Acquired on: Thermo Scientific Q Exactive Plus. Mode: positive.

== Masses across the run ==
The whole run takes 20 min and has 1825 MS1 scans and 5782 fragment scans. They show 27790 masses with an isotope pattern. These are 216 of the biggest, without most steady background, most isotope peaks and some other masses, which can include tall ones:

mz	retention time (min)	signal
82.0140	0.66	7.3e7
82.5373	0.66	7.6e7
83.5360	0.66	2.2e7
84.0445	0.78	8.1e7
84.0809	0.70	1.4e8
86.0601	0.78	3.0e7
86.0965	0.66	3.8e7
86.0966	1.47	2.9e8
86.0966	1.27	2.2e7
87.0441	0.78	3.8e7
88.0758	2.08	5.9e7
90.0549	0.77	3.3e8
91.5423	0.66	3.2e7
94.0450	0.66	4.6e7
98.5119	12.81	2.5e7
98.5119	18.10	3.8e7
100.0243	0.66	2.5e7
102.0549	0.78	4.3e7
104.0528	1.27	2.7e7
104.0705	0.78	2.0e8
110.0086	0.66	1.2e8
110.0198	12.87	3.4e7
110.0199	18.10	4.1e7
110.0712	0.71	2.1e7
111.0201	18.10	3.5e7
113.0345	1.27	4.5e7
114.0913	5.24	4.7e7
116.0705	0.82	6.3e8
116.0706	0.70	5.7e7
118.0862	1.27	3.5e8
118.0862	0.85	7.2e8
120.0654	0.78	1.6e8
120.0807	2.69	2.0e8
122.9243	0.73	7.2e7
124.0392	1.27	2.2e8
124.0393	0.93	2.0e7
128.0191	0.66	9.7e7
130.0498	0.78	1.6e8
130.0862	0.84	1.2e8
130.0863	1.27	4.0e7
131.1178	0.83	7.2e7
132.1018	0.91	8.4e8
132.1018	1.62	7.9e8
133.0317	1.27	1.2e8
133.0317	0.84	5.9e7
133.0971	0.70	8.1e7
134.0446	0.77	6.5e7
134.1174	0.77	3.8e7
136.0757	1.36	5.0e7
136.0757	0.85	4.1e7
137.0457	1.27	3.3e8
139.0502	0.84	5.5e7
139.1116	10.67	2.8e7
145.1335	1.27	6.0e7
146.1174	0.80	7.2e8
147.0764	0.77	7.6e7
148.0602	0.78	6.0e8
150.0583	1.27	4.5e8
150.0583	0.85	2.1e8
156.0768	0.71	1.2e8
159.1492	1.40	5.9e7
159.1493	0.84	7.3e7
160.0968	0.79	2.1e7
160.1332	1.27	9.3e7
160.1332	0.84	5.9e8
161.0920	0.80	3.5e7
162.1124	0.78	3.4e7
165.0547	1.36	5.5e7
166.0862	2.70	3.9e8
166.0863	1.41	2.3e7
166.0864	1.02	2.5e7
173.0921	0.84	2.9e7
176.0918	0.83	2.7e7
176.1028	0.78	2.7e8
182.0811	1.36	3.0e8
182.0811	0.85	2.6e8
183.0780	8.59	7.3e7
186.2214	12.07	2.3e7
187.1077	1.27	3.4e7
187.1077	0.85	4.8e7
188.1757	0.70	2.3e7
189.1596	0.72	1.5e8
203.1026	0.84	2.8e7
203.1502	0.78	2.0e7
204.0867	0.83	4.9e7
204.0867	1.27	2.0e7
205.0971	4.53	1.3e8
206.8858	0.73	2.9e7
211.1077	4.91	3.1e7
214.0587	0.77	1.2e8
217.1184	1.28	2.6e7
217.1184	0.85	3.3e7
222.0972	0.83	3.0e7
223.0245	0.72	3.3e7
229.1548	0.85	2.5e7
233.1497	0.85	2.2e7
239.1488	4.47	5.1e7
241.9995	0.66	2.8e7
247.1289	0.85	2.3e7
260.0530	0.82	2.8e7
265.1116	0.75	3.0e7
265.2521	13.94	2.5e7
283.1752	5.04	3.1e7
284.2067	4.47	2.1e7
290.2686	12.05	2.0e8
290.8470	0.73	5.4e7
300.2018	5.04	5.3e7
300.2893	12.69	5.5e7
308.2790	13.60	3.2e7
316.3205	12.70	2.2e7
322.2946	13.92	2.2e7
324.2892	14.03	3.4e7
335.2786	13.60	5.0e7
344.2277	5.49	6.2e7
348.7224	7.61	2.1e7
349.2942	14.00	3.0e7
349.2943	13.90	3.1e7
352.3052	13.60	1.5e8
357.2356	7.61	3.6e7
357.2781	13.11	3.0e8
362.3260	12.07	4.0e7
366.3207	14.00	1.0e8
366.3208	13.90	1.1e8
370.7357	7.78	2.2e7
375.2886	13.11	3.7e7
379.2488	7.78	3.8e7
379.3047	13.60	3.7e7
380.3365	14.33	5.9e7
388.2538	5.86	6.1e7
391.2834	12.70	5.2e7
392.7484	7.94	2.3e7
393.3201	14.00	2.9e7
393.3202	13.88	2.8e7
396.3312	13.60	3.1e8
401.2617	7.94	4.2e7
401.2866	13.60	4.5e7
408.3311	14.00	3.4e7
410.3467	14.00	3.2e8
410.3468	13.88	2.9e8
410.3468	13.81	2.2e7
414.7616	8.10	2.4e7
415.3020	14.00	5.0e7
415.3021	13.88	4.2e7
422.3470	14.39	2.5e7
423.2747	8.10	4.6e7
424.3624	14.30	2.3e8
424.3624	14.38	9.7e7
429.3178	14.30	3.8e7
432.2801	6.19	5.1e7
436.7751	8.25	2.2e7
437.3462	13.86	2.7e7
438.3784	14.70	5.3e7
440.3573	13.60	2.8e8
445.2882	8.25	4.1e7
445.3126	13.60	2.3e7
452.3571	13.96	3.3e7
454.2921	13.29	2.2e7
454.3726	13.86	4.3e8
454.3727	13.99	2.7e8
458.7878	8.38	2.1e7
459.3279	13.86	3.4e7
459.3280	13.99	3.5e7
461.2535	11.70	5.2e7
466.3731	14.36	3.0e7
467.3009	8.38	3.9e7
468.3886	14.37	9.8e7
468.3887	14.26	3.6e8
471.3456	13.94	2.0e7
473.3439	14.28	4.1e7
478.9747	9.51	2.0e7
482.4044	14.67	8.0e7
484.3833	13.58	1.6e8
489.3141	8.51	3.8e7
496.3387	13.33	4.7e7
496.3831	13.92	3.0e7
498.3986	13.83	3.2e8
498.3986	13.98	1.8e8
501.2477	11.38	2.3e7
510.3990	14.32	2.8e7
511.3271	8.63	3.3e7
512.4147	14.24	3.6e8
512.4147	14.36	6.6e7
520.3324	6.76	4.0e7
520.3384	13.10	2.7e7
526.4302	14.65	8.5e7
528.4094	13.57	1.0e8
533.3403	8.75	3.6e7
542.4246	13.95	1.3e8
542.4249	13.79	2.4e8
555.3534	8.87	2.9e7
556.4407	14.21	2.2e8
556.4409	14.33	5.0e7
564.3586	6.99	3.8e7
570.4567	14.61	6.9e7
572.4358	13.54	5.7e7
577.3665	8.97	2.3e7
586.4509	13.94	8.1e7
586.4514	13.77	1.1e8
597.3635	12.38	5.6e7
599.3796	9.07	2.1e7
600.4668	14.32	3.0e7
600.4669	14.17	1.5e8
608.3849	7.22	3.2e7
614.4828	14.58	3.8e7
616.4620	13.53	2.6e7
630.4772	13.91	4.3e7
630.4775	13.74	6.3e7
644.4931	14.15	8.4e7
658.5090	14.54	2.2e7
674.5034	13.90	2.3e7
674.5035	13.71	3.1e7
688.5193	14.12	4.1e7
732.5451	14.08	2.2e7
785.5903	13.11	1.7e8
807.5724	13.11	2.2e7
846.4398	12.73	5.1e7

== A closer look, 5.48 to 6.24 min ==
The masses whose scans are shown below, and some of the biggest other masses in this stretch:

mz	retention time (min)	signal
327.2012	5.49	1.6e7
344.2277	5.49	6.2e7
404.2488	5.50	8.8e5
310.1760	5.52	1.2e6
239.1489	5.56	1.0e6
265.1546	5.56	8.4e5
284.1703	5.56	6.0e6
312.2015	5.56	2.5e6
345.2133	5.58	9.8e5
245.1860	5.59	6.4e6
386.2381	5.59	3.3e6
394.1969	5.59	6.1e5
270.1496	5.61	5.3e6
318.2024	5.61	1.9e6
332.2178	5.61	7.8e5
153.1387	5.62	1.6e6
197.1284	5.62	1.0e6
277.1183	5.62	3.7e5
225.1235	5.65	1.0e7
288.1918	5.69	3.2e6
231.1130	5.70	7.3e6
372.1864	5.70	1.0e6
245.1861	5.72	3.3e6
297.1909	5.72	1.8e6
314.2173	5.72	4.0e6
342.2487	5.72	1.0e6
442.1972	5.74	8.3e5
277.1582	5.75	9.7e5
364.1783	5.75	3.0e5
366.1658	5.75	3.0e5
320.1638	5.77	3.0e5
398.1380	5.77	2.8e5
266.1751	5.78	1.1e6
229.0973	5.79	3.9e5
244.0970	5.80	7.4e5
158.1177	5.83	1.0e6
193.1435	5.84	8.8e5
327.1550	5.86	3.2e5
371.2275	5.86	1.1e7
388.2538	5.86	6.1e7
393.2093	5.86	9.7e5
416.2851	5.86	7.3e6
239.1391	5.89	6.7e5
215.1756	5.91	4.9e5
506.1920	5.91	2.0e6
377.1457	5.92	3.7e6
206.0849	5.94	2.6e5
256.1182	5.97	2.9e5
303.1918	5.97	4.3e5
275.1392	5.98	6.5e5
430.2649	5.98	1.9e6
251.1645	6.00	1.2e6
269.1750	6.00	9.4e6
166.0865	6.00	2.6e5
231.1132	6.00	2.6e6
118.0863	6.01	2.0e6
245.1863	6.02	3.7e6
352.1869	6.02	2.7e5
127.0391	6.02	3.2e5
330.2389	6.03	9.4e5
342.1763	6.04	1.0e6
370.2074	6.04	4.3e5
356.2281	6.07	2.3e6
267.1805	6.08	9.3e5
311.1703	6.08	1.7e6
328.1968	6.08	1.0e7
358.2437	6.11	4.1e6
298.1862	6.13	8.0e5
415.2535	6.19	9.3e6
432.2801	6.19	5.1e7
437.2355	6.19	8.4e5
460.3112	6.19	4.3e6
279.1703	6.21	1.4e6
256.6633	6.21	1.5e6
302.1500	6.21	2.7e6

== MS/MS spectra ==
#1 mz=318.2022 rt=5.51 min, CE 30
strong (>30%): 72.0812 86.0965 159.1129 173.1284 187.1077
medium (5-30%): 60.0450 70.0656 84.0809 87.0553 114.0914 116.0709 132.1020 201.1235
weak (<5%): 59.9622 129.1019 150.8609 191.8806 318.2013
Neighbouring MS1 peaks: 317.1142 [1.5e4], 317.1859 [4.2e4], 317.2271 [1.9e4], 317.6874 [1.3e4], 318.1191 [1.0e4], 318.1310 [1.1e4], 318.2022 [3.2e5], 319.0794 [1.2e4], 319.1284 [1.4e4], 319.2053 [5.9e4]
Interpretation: Likely formula C14H27N3O5 ([M+H]+, ion C14H28N3O5+). Likely class: Carboxylic acids and derivatives.
Ranked candidates for C14H27N3O5 [M+H]+: Ser-Val-Ile, CCC(C)C(NC(=O)C(NC(=O)C(N)CO)C(C)C)C(=O)O (0.20); Ser-Val-Leu, CC(C)CC(NC(=O)C(NC(=O)C(N)CO)C(C)C)C(=O)O (0.15); Ser-Leu-Val, CC(C)CC(NC(=O)C(N)CO)C(=O)NC(C(=O)O)C(C)C (0.07); none of these (0.58)
Fragment ions: 60.0450 C2H6NO+; 70.0656 C4H8N+; 72.0812 C4H10N+; 84.0809 C5H10N+; 86.0965 C5H12N+; 87.0553 C3H7N2O+; 114.0914 C6H12NO+; 116.0709 C5H10NO2+; 132.1020 C6H14NO2+; 159.1129 C7H15N2O2+; 173.1284 C8H17N2O2+; 187.1077 C8H15N2O3+; 201.1235 C9H17N2O3+; 318.2013 C14H28N3O5+ (precursor)

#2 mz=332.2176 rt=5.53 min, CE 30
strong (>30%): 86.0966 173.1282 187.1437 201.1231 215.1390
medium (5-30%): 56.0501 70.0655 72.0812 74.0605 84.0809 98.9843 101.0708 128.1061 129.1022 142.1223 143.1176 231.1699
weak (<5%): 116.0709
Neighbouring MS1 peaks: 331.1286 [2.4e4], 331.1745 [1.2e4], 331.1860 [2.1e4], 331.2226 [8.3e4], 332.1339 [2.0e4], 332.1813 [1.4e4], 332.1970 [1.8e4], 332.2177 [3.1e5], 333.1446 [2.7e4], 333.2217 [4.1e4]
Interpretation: Likely formula C15H29N3O5 ([M+H]+, ion C15H30N3O5+).
Ranked candidates for C15H29N3O5 [M+H]+: Thr-Val-Leu, CC(C)CC(NC(=O)C(NC(=O)C(N)C(C)O)C(C)C)C(=O)O (0.20); Thr-Val-Ile, CCC(C)C(NC(=O)C(NC(=O)C(N)C(C)O)C(C)C)C(=O)O (0.14); none of these (0.66)
Fragment ions: 56.0501 C3H6N+; 70.0655 C4H8N+; 72.0812 C4H10N+; 74.0605 C3H8NO+; 84.0809 C5H10N+; 86.0966 C5H12N+; 101.0708 C4H9N2O+; 116.0709 C5H10NO2+; 128.1061 C7H14NO+; 129.1022 C6H13N2O+; 142.1223 C8H16NO+; 143.1176 C7H15N2O+; 173.1282 C8H17N2O2+; 187.1437 C9H19N2O2+; 201.1231 C9H17N2O3+; 215.1390 C10H19N2O3+; 231.1699 C11H23N2O3+

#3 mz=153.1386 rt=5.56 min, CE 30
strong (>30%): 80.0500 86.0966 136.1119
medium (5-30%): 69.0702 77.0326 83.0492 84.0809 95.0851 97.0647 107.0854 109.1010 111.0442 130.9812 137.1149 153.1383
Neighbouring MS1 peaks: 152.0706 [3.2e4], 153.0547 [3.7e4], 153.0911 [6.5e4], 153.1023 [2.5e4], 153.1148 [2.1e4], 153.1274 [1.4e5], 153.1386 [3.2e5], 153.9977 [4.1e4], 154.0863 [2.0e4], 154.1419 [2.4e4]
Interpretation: Composition C9H17N2+; not identified further.
Fragment ions: 69.0702 C5H9+ (C4H8N2 lost); 80.0500 C5H6N+ (C4H11N lost); 84.0809 C5H10N+ (C4H7N lost); 86.0966 C5H12N+ (C4H5N lost); 95.0851 C7H11+ (C2H6N2 lost); 107.0854 C8H11+ (CH6N2 lost); 109.1010 C8H13+ (CH4N2 lost); 136.1119 C9H14N+ (NH3 lost); 153.1383 C9H17N2+ (precursor)

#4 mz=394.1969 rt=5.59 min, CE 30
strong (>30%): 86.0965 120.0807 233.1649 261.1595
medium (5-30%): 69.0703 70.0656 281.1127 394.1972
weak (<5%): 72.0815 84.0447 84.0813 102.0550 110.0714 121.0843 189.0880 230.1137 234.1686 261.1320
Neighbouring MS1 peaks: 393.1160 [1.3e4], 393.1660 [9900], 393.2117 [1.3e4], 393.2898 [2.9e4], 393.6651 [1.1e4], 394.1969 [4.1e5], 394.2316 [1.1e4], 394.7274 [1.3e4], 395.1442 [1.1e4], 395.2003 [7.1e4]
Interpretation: [M+H]+ of C19H27N3O6; a weak lead is Ile-Phe-Asp, CCC(C)C(N)C(=O)NC(Cc1ccccc1)C(=O)NC(CC(=O)O)C(=O)O or something close to it. Likely class: Carboxylic acids and derivatives.
Fragment ions: 69.0703 C5H9+; 70.0656 C4H8N+; 72.0815 C4H10N+; 86.0965 C5H12N+; 120.0807 C8H10N+; 233.1649 C14H21N2O+; 261.1595 C15H21N2O2+; 281.1127 C13H17N2O5+; 394.1972 C19H28N3O6+ (precursor)

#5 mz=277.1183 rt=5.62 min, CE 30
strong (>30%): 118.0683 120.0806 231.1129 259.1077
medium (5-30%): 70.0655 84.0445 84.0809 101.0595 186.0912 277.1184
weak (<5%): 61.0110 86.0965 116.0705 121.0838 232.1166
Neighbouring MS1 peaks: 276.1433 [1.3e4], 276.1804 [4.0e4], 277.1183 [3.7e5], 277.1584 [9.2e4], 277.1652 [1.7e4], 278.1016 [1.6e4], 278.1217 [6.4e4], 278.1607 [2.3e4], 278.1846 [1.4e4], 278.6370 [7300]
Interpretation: [M+H]+ of C14H16N2O4; a weak lead is 3-(5-benzyl-3,6-dioxopiperazin-2-yl)propanoic acid, O=C(O)CCC1NC(=O)C(Cc2ccccc2)NC1=O or something close to it.
Fragment ions: 70.0655 C4H8N+; 84.0445 C4H6NO+; 84.0809 C5H10N+; 101.0595 C5H9O2+; 120.0806 C8H10N+; 186.0912 C12H12NO+ (C2H5NO3 lost); 231.1129 C13H15N2O2+ (CH2O2 lost); 259.1077 C14H15N2O3+ (H2O lost); 277.1184 C14H17N2O4+ (precursor)

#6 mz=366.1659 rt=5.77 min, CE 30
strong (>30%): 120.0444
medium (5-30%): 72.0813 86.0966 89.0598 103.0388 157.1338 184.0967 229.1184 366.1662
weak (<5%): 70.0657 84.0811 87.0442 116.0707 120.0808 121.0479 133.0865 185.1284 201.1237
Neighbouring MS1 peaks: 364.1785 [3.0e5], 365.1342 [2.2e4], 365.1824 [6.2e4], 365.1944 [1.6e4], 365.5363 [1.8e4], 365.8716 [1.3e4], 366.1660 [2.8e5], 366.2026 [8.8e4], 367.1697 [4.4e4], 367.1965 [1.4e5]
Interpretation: Tentative composition C17H24N3O6+.
Fragment ions: 70.0657 C4H8N+; 72.0813 C4H10N+; 84.0811 C5H10N+; 86.0966 C5H12N+; 87.0442 C4H7O2+; 89.0598 C4H9O2+; 103.0388 C4H7O3+; 120.0444 C7H6NO+; 157.1338 C8H17N2O+; 184.0967 C9H14NO3+; 185.1284 C9H17N2O2+; 229.1184 C10H17N2O4+; 366.1662 C17H24N3O6+ (precursor)

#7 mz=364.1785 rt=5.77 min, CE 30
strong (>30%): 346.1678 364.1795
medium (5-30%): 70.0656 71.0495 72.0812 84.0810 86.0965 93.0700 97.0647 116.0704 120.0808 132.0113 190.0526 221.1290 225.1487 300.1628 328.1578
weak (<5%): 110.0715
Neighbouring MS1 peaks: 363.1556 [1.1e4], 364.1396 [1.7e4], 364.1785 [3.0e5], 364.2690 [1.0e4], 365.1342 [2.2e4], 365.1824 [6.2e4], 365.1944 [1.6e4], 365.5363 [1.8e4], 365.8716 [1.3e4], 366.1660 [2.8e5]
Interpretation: Neutral losses: H2O to 346.1678, 2 H2O to 328.1578, CH2O2 + H2O to 300.1628. Formula candidates: C16H30NO6S+, score 0.61. The first would be C16H29NO6S as [M+H]+. Assuming C16H30NO6S+: fragment formulas: 346.1678 C16H28NO5S+, 328.1578 C16H26NO4S+, 300.1628 C15H26NO3S+, 225.1487 C13H21O3+, 190.0526 C7H12NO3S+, 132.0113 C4H6NO2S+, 120.0808 C8H10N+, 116.0704 C5H10NO2+, 97.0647 C6H9O+, 93.0700 C7H9+, 86.0965 C5H12N+, 84.0810 C5H10N+, 72.0812 C4H10N+, 71.0495 C4H7O+, 70.0656 C4H8N+. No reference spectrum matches.

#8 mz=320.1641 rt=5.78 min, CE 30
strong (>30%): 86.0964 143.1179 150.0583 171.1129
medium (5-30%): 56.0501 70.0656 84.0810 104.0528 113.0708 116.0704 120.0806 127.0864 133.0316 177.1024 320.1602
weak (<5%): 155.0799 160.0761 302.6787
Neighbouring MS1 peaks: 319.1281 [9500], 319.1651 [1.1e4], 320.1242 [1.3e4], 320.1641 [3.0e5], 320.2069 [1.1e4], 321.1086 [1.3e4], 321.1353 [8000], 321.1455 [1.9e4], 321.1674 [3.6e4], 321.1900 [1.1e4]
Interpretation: Likely formula C13H25N3O4S ([M+H]+, ion C13H26N3O4S+).
Ranked candidates for C13H25N3O4S [M+H]+: Gly-Leu-Met, CSCCC(NC(=O)C(CC(C)C)NC(=O)CN)C(=O)O (0.21); Gly-Ile-Met, CCC(C)C(NC(=O)CN)C(=O)NC(CCSC)C(=O)O (0.04); none of these (0.75)
Fragment ions: 56.0501 C3H6N+; 70.0656 C4H8N+; 84.0810 C5H10N+; 86.0964 C5H12N+; 104.0528 C4H10NS+; 113.0708 C5H9N2O+; 116.0704 C5H10NO2+; 120.0806 C8H10N+; 127.0864 C6H11N2O+; 133.0316 C5H9O2S+; 143.1179 C7H15N2O+; 150.0583 C5H12NO2S+; 171.1129 C8H15N2O2+; 177.1024 C10H13N2O+; 320.1602 C13H26N3O4S+ (precursor)

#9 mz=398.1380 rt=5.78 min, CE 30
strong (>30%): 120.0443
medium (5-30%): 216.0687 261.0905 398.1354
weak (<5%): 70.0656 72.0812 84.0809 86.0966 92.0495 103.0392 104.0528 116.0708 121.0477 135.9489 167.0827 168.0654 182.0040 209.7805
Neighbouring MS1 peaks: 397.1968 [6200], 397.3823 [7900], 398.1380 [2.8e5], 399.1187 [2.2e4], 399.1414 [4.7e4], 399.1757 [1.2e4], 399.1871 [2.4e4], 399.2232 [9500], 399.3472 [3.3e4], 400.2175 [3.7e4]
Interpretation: Formula candidates: C17H24N3O6S+, score 0.70. The first would be C17H23N3O6S as [M+H]+. Assuming C17H24N3O6S+: fragments: 261.0905 C10H17N2O4S+, 216.0687 C9H14NO3S+, 120.0443 C7H6NO+, 104.0528 C4H10NS+. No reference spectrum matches.

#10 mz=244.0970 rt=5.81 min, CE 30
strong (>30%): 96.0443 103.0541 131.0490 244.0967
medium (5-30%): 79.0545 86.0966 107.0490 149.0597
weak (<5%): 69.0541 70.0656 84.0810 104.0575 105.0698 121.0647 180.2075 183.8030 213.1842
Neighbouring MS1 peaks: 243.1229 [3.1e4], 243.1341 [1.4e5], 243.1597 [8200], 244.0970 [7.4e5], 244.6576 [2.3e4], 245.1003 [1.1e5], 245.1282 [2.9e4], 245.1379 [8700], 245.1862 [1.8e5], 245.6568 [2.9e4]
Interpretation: Composition C14H14NO3+; not identified further.
Fragment ions: 79.0545 C6H7+; 96.0443 C5H6NO+; 103.0541 C8H7+; 107.0490 C7H7O+; 131.0490 C9H7O+; 149.0597 C9H9O2+ (C5H5NO lost); 244.0967 C14H14NO3+ (precursor)

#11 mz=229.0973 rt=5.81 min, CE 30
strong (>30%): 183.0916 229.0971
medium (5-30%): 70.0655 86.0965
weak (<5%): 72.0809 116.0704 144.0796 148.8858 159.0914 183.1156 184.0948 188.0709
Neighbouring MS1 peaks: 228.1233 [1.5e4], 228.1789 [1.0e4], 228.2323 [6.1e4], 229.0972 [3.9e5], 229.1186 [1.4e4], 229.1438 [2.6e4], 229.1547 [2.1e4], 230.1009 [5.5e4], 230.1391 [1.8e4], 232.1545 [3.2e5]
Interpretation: Tentative composition C13H13N2O2+.
Ranked candidates for C13H12N2O2 [M+H]+: CC1=NC(C(=O)O)Cc2c1[nH]c1ccccc21 (0.32); none of these (0.68)
Fragment ions: 70.0655 C4H8N+; 183.0916 C12H11N2+ (CH2O2 lost); 188.0709 C11H10NO2+ (C2H3N lost); 229.0971 C13H13N2O2+ (precursor)

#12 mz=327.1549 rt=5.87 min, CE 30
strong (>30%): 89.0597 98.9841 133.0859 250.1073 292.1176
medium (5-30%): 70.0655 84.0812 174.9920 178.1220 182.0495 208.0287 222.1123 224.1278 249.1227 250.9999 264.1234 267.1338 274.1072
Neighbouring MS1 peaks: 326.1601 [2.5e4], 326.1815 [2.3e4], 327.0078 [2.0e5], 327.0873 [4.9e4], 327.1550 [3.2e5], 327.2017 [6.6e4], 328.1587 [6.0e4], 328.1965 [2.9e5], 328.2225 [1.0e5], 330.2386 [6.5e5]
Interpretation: Tentative composition C15H23N2O6+. This spectrum alone may not be enough to confirm it.
Fragment ions: 70.0655 C4H8N+; 84.0812 C5H10N+; 89.0597 C4H9O2+; 178.1220 C11H16NO+; 222.1123 C12H16NO3+; 224.1278 C12H18NO3+; 249.1227 C13H17N2O3+ (C2H6O3 lost); 250.1073 C13H16NO4+ (C2H7NO2 lost); 264.1234 C14H18NO4+ (CH5NO2 lost); 267.1338 C13H19N2O4+ (C2H4O2 lost); 274.1072 C15H16NO4+ (2 H2O + NH3 lost); 292.1176 C15H18NO5+ (H2O + NH3 lost)

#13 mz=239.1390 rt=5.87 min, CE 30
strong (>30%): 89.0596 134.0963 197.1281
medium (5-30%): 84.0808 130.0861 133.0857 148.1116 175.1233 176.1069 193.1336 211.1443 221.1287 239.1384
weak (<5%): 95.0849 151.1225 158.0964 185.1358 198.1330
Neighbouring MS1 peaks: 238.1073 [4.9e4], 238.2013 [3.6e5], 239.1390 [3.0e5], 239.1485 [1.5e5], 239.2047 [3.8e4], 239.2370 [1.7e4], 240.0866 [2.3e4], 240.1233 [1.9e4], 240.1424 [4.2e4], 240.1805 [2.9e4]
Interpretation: Likely formula C12H18N2O3 ([M+H]+, ion C12H19N2O3+). Likely class: Carboxylic acids and derivatives.
Ranked candidates for C12H18N2O3 [M+H]+: CC(=O)NC(CCCCn1cccc1)C(=O)O (in silico) (0.13); CC(=O)c1cccn1CCCCC(N)C(=O)O (in silico) (0.06); none of these (0.81)
Fragment ions: 84.0808 C5H10N+; 95.0849 C7H11+; 130.0861 C6H12NO2+; 134.0963 C9H12N+; 148.1116 C10H14N+ (C2H5NO3 lost); 158.0964 C11H12N+; 175.1233 C11H15N2+ (CH2O2 + H2O lost); 176.1069 C11H14NO+ (CH5NO2 lost); 193.1336 C11H17N2O+ (CH2O2 lost); 197.1281 C10H17N2O2+ (C2H2O lost); 211.1443 C11H19N2O2+ (CO lost); 221.1287 C12H17N2O2+ (H2O lost); 239.1384 C12H19N2O3+ (precursor)

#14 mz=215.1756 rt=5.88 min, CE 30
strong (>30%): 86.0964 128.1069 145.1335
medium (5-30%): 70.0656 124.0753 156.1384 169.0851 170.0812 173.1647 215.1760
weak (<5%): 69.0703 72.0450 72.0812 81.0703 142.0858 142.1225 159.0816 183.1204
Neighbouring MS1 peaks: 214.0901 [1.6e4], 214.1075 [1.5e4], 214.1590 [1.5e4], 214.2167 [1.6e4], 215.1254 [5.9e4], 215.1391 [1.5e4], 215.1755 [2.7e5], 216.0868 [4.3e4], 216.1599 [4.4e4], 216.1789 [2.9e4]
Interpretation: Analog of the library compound (CCC(=O)NCCCCCNC(C)=O); mass difference +14.0157, +CH2. 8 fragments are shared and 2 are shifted. Formula C11H22N2O2, [M+H]+. Suggests one more CH2 (methylated form or homolog). The link is tentative.
Fragment ions: 69.0703 C5H9+; 70.0656 C4H8N+; 72.0450 C3H6NO+; 72.0812 C4H10N+; 86.0964 C5H12N+; 128.1069 C7H14NO+ (C4H9NO lost); 142.1225 C8H16NO+ (C3H7NO lost); 145.1335 C7H17N2O+ (C4H6O lost); 156.1384 C9H18NO+ (C2H5NO lost); 173.1647 C9H21N2O+ (C2H2O lost); 215.1760 C11H23N2O2+ (precursor)

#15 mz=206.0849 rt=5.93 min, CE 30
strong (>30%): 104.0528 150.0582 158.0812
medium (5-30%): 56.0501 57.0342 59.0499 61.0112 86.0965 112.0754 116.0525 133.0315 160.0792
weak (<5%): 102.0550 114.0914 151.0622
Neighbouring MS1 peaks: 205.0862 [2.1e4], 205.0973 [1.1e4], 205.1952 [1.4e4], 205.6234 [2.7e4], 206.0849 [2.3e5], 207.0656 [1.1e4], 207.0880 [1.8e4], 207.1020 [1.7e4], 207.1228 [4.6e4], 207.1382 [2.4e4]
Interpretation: [M+H]+ of C8H15NO3S; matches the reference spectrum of CCC(=O)NC(CCSC)C(=O)O.
Fragment ions: 56.0501 C3H6N+; 57.0342 C3H5O+; 61.0112 C2H5S+; 102.0550 C4H8NO2+; 104.0528 C4H10NS+; 112.0754 C6H10NO+ (C2H6O2S lost); 133.0315 C5H9O2S+ (*C(CCSC)C(=O)O); 150.0582 C5H12NO2S+ (*NC(CCSC)C(=O)O); 158.0812 C7H12NO3+ (CH4S lost); 160.0792 C7H14NOS+ (CH2O2 lost)

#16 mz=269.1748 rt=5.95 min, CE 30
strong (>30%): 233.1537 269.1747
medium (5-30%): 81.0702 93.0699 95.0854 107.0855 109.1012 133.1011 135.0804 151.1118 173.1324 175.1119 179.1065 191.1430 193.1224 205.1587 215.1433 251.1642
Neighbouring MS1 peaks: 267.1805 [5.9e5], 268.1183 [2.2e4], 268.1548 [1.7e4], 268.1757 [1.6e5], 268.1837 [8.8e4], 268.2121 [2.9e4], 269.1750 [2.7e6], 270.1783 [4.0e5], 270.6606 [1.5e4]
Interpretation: Level 3: related to the [M+H]+ ion of Verrucarol, CC1=CC2OC3CC(O)C(C)(C2(CO)CC1)C31CO1, with +H2 (+2.0157 Da). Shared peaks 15, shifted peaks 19. That gives C15H24O4 ([M+H]+). The link is tentative.
Fragment ions: 81.0702 C6H9+; 93.0699 C7H9+; 95.0854 C7H11+; 107.0855 C8H11+; 109.1012 C8H13+; 135.0804 C9H11O+; 173.1324 C13H17+; 175.1119 C12H15O+; 191.1430 C13H19O+ (C2H6O3 lost); 205.1587 C14H21O+ (CH2O2 + H2O lost); 215.1433 C15H19O+ (3 H2O lost); 233.1537 C15H21O2+ (2 H2O lost); 251.1642 C15H23O3+ (H2O lost); 269.1747 C15H25O4+ (precursor)

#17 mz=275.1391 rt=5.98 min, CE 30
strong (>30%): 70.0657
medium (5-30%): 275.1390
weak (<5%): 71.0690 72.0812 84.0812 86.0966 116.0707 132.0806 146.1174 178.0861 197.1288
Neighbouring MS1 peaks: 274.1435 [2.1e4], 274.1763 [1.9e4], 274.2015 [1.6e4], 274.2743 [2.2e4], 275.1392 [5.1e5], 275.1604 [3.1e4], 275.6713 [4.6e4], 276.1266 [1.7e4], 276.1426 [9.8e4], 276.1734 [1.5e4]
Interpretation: Likely formula C15H18N2O3 ([M+H]+, ion C15H19N2O3+).
Fragment ions: 70.0657 C4H8N+; 275.1390 C15H19N2O3+ (precursor)

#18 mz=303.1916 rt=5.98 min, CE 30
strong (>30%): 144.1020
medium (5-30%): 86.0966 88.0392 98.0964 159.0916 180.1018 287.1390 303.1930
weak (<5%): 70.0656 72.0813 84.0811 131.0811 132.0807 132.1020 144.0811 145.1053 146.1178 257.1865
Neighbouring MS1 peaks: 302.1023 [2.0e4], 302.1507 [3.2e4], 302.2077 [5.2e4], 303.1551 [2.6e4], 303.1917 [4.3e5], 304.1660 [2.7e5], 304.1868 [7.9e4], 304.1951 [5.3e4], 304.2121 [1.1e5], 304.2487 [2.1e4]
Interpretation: Likely formula C14H26N2O5 ([M+H]+, ion C14H27N2O5+).
Fragment ions: 86.0966 C5H12N+; 88.0392 C3H6NO2+; 98.0964 C6H12N+; 144.0811 C10H10N+; 144.1020 C7H14NO2+; 159.0916 C10H11N2+; 303.1930 C14H27N2O5+ (precursor)

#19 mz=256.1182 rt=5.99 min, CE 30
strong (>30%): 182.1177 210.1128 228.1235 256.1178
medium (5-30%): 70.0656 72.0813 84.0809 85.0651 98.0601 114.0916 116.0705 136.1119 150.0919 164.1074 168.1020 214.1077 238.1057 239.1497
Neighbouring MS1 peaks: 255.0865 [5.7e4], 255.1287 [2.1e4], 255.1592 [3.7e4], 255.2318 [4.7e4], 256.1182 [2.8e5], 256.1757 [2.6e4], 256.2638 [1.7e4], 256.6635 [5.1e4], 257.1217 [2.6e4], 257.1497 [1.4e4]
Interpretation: Likely formula C12H17NO5 ([M+H]+, ion C12H18NO5+).
Fragment ions: 70.0656 C4H8N+; 72.0813 C4H10N+; 84.0809 C5H10N+; 85.0651 C5H9O+; 98.0601 C5H8NO+; 114.0916 C6H12NO+; 116.0705 C5H10NO2+; 136.1119 C9H14N+; 150.0919 C9H12NO+; 164.1074 C10H14NO+ (C2H4O4 lost); 168.1020 C9H14NO2+ (C3H4O3 lost); 182.1177 C10H16NO2+ (C2H2O3 lost); 210.1128 C11H16NO3+ (CH2O2 lost); 214.1077 C10H16NO4+ (C2H2O lost); 228.1235 C11H18NO4+ (CO lost); 256.1178 C12H18NO5+ (precursor)

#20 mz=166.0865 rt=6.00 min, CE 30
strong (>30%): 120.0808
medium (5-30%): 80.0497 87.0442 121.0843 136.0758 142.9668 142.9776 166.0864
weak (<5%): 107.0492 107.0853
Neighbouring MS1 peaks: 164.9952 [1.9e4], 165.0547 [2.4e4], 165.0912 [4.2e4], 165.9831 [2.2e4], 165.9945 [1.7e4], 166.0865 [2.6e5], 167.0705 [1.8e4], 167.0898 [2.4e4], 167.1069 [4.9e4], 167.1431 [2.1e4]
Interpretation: Likely formula C9H11NO2 ([M+H]+, ion C9H12NO2+).
Ranked candidates for C9H11NO2 [M+H]+: Phenylalanine, NC(Cc1ccccc1)C(=O)O (0.32); none of these (0.68)
Fragment ions: 80.0497 C5H6N+ (C4H6O2 lost); 87.0442 C4H7O2+ (C5H5N lost); 107.0492 C7H7O+ (C2H5NO lost); 120.0808 C8H10N+ (CH2O2 lost); 136.0758 C8H10NO+ (CH2O lost); 166.0864 C9H12NO2+ (precursor)

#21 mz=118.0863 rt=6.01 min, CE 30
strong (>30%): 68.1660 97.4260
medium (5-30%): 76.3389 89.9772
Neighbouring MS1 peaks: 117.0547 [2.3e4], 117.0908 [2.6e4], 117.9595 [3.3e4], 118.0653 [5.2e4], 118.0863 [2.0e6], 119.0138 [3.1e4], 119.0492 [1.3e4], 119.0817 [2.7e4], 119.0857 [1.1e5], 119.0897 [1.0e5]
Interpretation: Tentative composition C5H12NO2+. This scan alone may not settle the call. Some main peaks are unassigned, so the spectrum may be mixed.

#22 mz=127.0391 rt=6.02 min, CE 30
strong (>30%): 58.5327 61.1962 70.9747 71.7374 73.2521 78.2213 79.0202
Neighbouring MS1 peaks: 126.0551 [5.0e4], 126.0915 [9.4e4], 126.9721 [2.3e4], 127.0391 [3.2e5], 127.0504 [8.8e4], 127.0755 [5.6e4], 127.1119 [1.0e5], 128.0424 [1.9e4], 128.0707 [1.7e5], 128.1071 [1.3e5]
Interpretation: Tentative composition C6H7O3+. Possibly formed in the source. Some main peaks are unassigned, so the spectrum may be mixed.

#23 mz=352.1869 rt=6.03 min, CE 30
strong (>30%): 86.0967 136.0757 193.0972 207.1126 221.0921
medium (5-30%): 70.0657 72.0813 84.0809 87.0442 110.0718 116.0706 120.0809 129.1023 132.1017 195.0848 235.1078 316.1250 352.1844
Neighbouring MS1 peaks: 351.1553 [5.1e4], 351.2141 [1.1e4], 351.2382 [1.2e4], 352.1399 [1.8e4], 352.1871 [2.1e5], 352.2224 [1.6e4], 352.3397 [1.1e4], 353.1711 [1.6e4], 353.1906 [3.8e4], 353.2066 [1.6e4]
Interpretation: Likely formula C17H25N3O5 ([M+H]+, ion C17H26N3O5+).
Fragment ions: 70.0657 C4H8N+; 72.0813 C4H10N+; 84.0809 C5H10N+; 86.0967 C5H12N+; 87.0442 C4H7O2+; 110.0718 C5H8N3+; 116.0706 C5H10NO2+; 120.0809 C8H10N+; 129.1023 C6H13N2O+; 132.1017 C6H14NO2+; 136.0757 C8H10NO+; 193.0972 C10H13N2O2+; 207.1126 C11H15N2O2+; 221.0921 C11H13N2O3+; 235.1078 C12H15N2O3+; 352.1844 C17H26N3O5+ (precursor)

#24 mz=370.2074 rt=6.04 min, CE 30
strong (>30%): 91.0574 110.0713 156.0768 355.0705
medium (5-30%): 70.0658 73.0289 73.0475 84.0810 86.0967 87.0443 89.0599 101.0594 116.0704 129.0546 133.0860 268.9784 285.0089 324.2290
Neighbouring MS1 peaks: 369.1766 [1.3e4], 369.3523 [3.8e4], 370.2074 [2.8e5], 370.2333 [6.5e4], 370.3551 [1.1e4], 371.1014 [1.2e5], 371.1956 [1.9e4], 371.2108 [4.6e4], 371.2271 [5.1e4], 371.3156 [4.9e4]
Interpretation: By mass alone: 156.0768 C6H10N3O2+, 129.0546 C6H9O3+, 116.0704 C5H10NO2+, 110.0713 C5H8N3+, 89.0599 C4H9O2+, 87.0443 C4H7O2+, 86.0967 C5H12N+, 84.0810 C5H10N+, 73.0289 C3H5O2+, 70.0658 C4H8N+. Formula: undetermined. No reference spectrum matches.

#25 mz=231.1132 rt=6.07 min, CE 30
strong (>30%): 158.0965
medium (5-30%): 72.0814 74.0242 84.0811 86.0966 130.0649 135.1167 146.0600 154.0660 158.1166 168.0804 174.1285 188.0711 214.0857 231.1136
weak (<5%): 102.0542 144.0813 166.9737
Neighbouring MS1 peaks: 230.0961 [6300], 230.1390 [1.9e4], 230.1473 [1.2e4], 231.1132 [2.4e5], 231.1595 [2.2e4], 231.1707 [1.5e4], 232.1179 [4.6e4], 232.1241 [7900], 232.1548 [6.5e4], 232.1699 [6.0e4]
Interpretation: Level 3: C13H14N2O2 | [M+H]+ | Tetrahydroharman-3-carboxylic acid or isomer | CC1NC(C(=O)O)Cc2c1[nH]c1ccccc21.
Fragment ions: 74.0242 C2H4NO2+; 102.0542 C4H8NO2+; 130.0649 C9H8N+; 144.0813 C10H10N+ (C3H5NO2 lost); 146.0600 C9H8NO+ (C4H7NO lost); 154.0660 C11H8N+ (C2H7NO2 lost); 158.0965 C11H12N+ (C2H3NO2 lost); 168.0804 C12H10N+ (CH5NO2 lost); 188.0711 C11H10NO2+ (C2H5N lost); 214.0857 C13H12NO2+ (NH3 lost); 231.1136 C13H15N2O2+ (precursor)

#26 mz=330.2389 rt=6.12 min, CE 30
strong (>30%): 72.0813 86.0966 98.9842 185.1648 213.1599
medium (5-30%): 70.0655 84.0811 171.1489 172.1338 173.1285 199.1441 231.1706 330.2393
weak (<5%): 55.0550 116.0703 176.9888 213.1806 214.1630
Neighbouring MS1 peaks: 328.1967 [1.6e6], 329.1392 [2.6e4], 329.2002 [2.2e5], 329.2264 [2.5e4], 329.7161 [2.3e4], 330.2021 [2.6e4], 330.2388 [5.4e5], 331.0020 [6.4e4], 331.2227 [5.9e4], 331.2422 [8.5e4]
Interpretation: [M+H]+ of C16H31N3O4; a weak lead is Val-Val-Ile, CCC(C)C(NC(=O)C(NC(=O)C(N)C(C)C)C(C)C)C(=O)O or something close to it.
Ranked candidates for C16H31N3O4 [M+H]+: Val-Val-Ile, CCC(C)C(NC(=O)C(NC(=O)C(N)C(C)C)C(C)C)C(=O)O (0.21); Val-Ile-Val, CCC(C)C(NC(=O)C(N)C(C)C)C(=O)NC(C(=O)O)C(C)C (0.13); none of these (0.66)
Fragment ions: 70.0655 C4H8N+; 72.0813 C4H10N+; 84.0811 C5H10N+; 86.0966 C5H12N+; 171.1489 C9H19N2O+; 172.1338 C9H18NO2+; 173.1285 C8H17N2O2+; 185.1648 C10H21N2O+; 199.1441 C10H19N2O2+; 213.1599 C11H21N2O2+; 231.1706 C11H23N2O3+ (C5H9NO lost); 330.2393 C16H32N3O4+ (precursor)

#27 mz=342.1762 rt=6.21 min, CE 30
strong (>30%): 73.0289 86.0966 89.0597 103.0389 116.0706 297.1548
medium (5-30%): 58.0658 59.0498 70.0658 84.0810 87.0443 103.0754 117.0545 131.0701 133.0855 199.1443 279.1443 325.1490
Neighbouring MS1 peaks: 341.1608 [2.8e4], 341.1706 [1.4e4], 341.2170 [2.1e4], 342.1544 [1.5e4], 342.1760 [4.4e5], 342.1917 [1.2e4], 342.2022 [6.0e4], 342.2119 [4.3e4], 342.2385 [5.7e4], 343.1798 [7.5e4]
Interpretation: Tentative composition C13H28NO9+.
Fragment ions: 59.0498 C3H7O+; 73.0289 C3H5O2+; 87.0443 C4H7O2+; 89.0597 C4H9O2+; 103.0389 C4H7O3+; 103.0754 C5H11O2+; 117.0545 C5H9O3+; 131.0701 C6H11O3+; 279.1443 C12H23O7+ (CH5NO2 lost); 297.1548 C12H25O8+ (CH3NO lost); 325.1490 C13H25O9+ (NH3 lost)

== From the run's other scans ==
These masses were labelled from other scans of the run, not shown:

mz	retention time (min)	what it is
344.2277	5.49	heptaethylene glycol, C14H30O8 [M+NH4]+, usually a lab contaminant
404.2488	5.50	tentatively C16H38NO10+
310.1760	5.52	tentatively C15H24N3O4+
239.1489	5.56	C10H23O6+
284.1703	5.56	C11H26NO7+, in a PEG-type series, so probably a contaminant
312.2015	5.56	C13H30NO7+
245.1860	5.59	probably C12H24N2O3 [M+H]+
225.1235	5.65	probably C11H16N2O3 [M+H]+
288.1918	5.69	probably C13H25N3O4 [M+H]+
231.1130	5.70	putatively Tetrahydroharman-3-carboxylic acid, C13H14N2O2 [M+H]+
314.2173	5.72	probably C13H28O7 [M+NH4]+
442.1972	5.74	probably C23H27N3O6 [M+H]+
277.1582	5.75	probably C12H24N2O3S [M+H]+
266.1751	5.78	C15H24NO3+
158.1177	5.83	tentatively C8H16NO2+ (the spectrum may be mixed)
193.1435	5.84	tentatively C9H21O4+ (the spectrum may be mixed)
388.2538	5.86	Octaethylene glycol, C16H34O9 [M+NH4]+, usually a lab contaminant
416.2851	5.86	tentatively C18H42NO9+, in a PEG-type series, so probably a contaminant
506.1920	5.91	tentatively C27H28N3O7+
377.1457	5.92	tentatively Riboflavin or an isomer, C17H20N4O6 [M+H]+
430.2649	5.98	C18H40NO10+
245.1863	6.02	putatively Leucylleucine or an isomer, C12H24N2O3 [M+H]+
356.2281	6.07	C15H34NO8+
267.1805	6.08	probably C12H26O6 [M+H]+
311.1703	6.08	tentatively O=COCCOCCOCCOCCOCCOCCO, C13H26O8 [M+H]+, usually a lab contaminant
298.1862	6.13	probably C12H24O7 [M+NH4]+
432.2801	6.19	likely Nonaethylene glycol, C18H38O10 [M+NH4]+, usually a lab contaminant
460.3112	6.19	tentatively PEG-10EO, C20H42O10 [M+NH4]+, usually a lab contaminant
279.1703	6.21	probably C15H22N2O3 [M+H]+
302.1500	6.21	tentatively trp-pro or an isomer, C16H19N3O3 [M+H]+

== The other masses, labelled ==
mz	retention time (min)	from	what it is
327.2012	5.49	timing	probably [M+H]+ of the molecule that gives 344.2277 (heptaethylene glycol), usually a lab contaminant
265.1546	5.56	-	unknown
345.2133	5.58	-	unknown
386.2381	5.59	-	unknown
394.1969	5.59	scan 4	tentatively Ile-Phe-Asp or an isomer, C19H27N3O6 [M+H]+
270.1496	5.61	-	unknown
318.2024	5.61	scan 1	probably C14H27N3O5 [M+H]+
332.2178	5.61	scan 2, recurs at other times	probably C15H29N3O5 [M+H]+ (perhaps background, or a peak's tail)
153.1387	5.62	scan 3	C9H17N2+
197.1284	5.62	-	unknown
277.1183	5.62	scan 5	tentatively 3-(5-benzyl-3,6-dioxopiperazin-2-yl)propanoic acid or an isomer, C14H16N2O4 [M+H]+
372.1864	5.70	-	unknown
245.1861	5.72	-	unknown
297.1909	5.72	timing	probably [M+H]+ of the molecule that gives 314.2173 (C13H28O7)
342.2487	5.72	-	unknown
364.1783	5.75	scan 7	unknown
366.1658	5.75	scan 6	tentatively C17H24N3O6+
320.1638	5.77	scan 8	probably C13H25N3O4S [M+H]+
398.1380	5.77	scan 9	unknown
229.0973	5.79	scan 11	tentatively C13H13N2O2+
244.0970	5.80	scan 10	C14H14NO3+
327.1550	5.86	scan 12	tentatively C15H23N2O6+
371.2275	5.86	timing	probably [M+H]+ of the molecule that gives 388.2538 (Octaethylene glycol), usually a lab contaminant
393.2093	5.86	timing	probably [M+Na]+ of the molecule that gives 388.2538 (Octaethylene glycol), usually a lab contaminant
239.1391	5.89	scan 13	probably C12H18N2O3 [M+H]+
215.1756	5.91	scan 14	probably C11H22N2O2 [M+H]+
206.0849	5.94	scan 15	putatively CCC(=O)NC(CCSC)C(=O)O, C8H15NO3S [M+H]+
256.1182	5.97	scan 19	probably C12H17NO5 [M+H]+
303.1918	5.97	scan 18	probably C14H26N2O5 [M+H]+
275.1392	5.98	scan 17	probably C15H18N2O3 [M+H]+
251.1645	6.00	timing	probably [M+H-H2O]+ of the molecule that gives 269.1750 (C15H24O4)
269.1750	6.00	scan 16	probably C15H24O4 [M+H]+
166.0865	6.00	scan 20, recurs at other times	probably C9H11NO2 [M+H]+ (perhaps background, or a peak's tail)
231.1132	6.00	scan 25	tentatively Tetrahydroharman-3-carboxylic acid or an isomer, C13H14N2O2 [M+H]+
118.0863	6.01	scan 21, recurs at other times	tentatively C5H12NO2+ (the spectrum may be mixed) (perhaps background, or a peak's tail)
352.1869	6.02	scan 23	probably C17H25N3O5 [M+H]+
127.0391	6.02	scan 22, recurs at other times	tentatively C6H7O3+ (the spectrum may be mixed) (perhaps background, or a peak's tail)
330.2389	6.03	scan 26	tentatively Val-Val-Ile or an isomer, C16H31N3O4 [M+H]+
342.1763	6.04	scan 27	tentatively C13H28NO9+
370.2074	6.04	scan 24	unknown
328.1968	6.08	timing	probably [M+NH4]+ of the molecule that gives 311.1703 (tentatively O=COCCOCCOCCOCCOCCOCCO), usually a lab contaminant
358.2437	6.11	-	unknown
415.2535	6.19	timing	probably [M+H]+ of the molecule that gives 432.2801 (likely Nonaethylene glycol), usually a lab contaminant
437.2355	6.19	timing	probably [M+Na]+ of the molecule that gives 432.2801 (likely Nonaethylene glycol), usually a lab contaminant
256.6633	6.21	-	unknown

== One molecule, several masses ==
- At 5.49 min, 2 masses probably come from one molecule, heptaethylene glycol (C14H30O8), usually a lab contaminant: 344.2277 [M+NH4]+ and 327.2012 [M+H]+.
- At 5.72 min, 2 masses probably come from one molecule, C13H28O7: 314.2173 [M+NH4]+ and 297.1909 [M+H]+.
- At 5.86 min, 3 masses probably come from one molecule, Octaethylene glycol (C16H34O9), usually a lab contaminant: 388.2538 [M+NH4]+, 371.2275 [M+H]+ and 393.2093 [M+Na]+.
- At 6.00 min, 2 masses probably come from one molecule, C15H24O4: 269.1750 [M+H]+ and 251.1645 [M+H-H2O]+.
- At 6.08 min, 2 masses probably come from one molecule, tentatively O=COCCOCCOCCOCCOCCOCCO (C13H26O8), usually a lab contaminant: 311.1703 [M+H]+ and 328.1968 [M+NH4]+.
- At 6.19 min, 3 masses probably come from one molecule, likely Nonaethylene glycol (C18H38O10), usually a lab contaminant: 432.2801 [M+NH4]+, 415.2535 [M+H]+ and 437.2355 [M+Na]+.